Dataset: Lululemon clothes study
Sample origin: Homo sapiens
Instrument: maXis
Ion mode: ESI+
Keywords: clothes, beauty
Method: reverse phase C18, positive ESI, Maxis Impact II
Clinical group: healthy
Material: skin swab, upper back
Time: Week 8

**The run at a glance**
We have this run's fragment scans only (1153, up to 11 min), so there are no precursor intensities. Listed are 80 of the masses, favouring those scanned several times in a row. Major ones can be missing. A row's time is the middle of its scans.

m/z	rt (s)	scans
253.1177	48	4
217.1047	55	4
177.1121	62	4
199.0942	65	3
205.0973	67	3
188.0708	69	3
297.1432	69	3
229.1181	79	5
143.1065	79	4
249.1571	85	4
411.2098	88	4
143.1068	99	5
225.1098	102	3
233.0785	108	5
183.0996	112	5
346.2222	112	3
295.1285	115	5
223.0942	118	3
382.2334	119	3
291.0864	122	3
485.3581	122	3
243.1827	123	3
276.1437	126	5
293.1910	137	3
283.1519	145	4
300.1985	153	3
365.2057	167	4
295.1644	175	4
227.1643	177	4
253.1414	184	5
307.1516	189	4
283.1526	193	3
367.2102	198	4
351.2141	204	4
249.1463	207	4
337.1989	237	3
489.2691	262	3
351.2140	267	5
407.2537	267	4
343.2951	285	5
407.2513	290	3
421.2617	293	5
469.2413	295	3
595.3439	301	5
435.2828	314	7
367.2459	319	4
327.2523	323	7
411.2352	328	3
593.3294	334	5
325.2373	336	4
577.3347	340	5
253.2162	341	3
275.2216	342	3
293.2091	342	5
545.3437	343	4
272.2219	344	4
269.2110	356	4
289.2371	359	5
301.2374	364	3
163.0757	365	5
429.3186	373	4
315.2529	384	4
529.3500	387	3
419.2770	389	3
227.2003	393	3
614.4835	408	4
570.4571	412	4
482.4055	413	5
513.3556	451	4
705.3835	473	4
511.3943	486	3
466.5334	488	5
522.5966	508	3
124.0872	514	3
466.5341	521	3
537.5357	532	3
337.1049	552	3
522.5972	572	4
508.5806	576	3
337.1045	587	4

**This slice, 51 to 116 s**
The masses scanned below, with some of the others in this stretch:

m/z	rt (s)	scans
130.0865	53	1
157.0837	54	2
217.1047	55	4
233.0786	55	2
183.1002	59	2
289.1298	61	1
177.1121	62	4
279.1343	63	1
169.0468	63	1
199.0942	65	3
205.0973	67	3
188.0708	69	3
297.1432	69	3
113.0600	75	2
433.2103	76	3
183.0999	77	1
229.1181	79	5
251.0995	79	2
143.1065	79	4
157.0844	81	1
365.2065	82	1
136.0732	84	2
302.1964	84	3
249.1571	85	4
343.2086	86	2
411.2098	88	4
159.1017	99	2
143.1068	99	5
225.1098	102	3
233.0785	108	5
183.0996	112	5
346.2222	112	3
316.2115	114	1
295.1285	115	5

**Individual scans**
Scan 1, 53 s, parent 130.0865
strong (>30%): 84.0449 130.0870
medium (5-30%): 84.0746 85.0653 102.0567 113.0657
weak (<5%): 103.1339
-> The ion is C6H12NO2+.
Peaks: 84.0449 = C4H6NO+ loss of C2H6O; 85.0653 = C5H9O+ loss of CH3NO; 102.0567 = C4H8NO2+ loss of C2H4; 130.0870 = C6H12NO2+ (precursor)

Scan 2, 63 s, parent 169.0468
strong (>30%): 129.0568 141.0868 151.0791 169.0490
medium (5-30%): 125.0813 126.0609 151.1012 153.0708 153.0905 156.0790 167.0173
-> The ion is C6H10NaO4+. Another ion of the same compound would help confirm this. Much of the strong signal is not assigned to this ion.

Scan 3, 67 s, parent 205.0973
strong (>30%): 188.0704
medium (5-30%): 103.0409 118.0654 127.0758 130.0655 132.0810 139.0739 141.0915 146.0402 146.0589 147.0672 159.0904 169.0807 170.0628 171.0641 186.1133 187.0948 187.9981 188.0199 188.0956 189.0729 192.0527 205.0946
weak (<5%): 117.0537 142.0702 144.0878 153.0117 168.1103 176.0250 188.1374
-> C11H13N2O2+; most likely C11H12N2O2 as [M+H]+. No structure assigned. Likely class: Carboxylic acids and derivatives.
Peaks: 118.0654 = C8H8N+ loss of C3H5NO2; 127.0758 = C7H11O2+ loss of C4H2N2; 130.0655 = C9H8N+ loss of C2H5NO2; 132.0810 = C9H10N+ loss of C2H3NO2; 139.0739 = C8H11O2+ loss of C3H2N2; 146.0589 = C9H8NO+ loss of C2H5NO; 159.0904 = C10H11N2+ loss of CH2O2; 188.0704 = C11H10NO2+ loss of NH3
Structure candidates for C11H12N2O2 [M+H]+, most likely first: 24% Tryptophan, NC(Cc1c[nH]c2ccccc12)C(=O)O; 12% 2-(1H-indol-3-ylmethylamino)acetic acid, O=C(O)CNCc1c[nH]c2ccccc12; 64% other

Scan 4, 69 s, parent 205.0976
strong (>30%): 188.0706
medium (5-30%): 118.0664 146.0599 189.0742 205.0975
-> C11H12N2O2, seen as [M+H]+. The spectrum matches Tryptophan, NC(Cc1c[nH]c2ccccc12)C(=O)O (MSI level 2). The isomer O=C(O)CNCc1c[nH]c2ccccc12 fits about as well. Compound class: Indoles and derivatives.
Peaks: 118.0664 = C8H8N+ loss of C3H5NO2; 146.0599 = C9H8NO+ loss of C2H5NO; 188.0706 = C11H10NO2+ loss of NH3; 205.0975 = C11H13N2O2+ (precursor)

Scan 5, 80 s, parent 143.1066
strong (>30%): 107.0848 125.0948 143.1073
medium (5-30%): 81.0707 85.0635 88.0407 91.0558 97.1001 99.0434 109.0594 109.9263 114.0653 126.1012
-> The ion is C8H15O2+.
Peaks: 81.0707 = C6H9+ loss of C2H6O2; 85.0635 = C5H9O+ loss of C3H6O; 91.0558 = C7H7+; 97.1001 = C7H13+ loss of CH2O2; 99.0434 = C5H7O2+ loss of C3H8; 107.0848 = C8H11+ loss of 2 H2O; 125.0948 = C8H13O+ loss of H2O; 143.1073 = C8H15O2+ (precursor)

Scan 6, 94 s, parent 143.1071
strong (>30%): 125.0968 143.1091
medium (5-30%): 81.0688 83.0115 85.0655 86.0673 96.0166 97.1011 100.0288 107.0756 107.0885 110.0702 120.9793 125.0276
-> Losses from the precursor: H2O to 125.0968, CH2O2 to 97.1011. Fragments with one fitting formula: 97.1011 C7H13+. Formula: undetermined. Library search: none.

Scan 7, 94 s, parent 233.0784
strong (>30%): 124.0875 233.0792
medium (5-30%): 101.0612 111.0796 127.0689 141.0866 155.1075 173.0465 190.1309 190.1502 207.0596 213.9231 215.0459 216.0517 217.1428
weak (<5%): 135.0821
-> Tentative composition C11H14NaO4+. Another ion of the same compound would help confirm this.

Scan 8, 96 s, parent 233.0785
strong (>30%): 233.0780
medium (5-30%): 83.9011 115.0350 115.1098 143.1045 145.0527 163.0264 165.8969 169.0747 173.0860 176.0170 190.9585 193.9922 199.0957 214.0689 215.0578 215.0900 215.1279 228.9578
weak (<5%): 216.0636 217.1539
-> Tentative composition C11H14NaO4+. Another ion of the same compound would help confirm this. Much of the strong signal is not assigned to this ion.

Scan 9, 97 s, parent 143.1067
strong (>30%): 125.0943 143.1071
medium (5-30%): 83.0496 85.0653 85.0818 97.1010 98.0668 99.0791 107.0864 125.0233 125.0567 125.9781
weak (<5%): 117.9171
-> C8H15O2+; most likely C8H14O2 as [M+H]+. No structure assigned.
Peaks: 83.0496 = C5H7O+ loss of C3H8O; 85.0653 = C5H9O+ loss of C3H6O; 97.1010 = C7H13+ loss of CH2O2; 99.0791 = C6H11O+ loss of C2H4O; 107.0864 = C8H11+ loss of 2 H2O; 125.0943 = C8H13O+ loss of H2O; 143.1071 = C8H15O2+ (precursor)
Structure candidates for C8H14O2 [M+H]+, most likely first: 39% CCCC1CCCC(=O)O1; 6% 4-butyloxolan-2-one, CCCCC1COC(=O)C1; 5% gamma-Octanolactone, CCCCC1CCC(=O)O1; 50% other

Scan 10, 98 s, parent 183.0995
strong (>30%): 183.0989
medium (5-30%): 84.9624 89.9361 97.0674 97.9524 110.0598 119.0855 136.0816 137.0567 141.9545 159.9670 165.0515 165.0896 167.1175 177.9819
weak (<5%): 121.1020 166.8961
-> Losses from the precursor: H2O to 165.0896, C2H6O to 137.0567. Formula: undetermined. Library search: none.

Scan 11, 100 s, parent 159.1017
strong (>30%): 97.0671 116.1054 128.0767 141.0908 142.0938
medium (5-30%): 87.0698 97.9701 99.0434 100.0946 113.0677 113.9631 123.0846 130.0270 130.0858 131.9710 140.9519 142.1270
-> Tentative composition C8H15O3+. Much of the strong signal is not assigned to this ion.

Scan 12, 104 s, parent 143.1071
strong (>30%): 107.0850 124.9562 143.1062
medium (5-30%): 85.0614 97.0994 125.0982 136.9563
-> C8H15O2+; most likely C8H14O2 as [M+H]+. No structure assigned.
Peaks: 97.0994 = C7H13+ loss of CH2O2; 107.0850 = C8H11+ loss of 2 H2O; 143.1062 = C8H15O2+ (precursor)
Structure candidates for C8H14O2 [M+H]+, most likely first: 10% 2,2-dimethyloxepan-3-one, CC1(C)OCCCCC1=O; 10% 4-butyloxolan-2-one, CCCCC1COC(=O)C1; 10% gamma-Octanolactone, CCCCC1CCC(=O)O1; 70% other

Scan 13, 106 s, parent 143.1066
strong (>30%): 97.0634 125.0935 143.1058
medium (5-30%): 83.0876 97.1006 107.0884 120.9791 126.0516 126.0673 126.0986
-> C8H15O2+; most likely C8H14O2 as [M+H]+. No structure assigned.

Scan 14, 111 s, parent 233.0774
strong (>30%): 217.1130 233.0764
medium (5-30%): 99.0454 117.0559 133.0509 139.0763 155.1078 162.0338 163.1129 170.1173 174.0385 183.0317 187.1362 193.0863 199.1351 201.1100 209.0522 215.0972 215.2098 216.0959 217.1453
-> Tentative composition C11H14NaO4+. Another ion of the same compound would help confirm this. Much of the strong signal is not assigned to this ion.

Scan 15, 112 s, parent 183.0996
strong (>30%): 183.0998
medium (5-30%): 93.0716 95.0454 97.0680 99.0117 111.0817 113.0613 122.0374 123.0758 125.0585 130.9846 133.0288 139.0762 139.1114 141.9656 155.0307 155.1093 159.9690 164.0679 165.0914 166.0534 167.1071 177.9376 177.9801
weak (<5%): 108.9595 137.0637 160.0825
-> The ion is C10H15O3+. A better scan would help confirm this.

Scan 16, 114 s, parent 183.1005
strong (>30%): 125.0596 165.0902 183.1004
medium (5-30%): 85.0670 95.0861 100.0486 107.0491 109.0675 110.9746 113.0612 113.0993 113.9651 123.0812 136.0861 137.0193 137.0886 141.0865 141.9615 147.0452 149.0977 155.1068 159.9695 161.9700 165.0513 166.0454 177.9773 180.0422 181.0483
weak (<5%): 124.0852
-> Tentative composition C10H15O3+.

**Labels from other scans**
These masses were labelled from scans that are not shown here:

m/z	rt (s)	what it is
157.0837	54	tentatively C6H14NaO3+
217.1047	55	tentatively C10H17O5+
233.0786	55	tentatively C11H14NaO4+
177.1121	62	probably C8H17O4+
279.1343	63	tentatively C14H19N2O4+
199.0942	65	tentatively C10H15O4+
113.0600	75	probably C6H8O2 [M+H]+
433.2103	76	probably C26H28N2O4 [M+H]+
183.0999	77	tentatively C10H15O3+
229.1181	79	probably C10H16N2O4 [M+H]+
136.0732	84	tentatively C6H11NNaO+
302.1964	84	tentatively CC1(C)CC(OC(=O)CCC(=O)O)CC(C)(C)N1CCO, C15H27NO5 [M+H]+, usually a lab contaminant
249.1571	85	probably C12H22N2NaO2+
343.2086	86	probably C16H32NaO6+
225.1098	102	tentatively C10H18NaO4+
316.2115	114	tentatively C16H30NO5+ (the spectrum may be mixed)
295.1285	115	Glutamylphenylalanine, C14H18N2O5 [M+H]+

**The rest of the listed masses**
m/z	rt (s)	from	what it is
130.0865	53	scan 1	C6H12NO2+
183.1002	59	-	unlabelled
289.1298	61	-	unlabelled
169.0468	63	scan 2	probably C6H10NaO4+ (the spectrum may be mixed)
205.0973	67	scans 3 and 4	putatively Tryptophan or an isomer, C11H12N2O2 [M+H]+
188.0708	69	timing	probably [M+H-NH3]+ of the molecule that gives 205.0973 (putatively Tryptophan or an isomer)
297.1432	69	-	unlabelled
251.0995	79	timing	probably [M+Na]+ of the molecule that gives 229.1181 (C10H16N2O4)
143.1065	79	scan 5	C8H15O2+
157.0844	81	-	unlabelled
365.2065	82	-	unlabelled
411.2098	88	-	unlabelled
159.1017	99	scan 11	tentatively C8H15O3+ (the spectrum may be mixed)
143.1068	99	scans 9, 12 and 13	probably C8H14O2 [M+H]+
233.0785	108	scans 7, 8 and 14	tentatively C11H14NaO4+
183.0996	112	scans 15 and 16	probably C10H15O3+
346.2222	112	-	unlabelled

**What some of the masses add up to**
- At 67 s, 2 masses probably come from one molecule, putatively Tryptophan or an isomer (C11H12N2O2): 205.0973 [M+H]+ and 188.0708 [M+H-NH3]+.
- At 79 s, 2 masses probably come from one molecule, C10H16N2O4: 229.1181 [M+H]+ and 251.0995 [M+Na]+.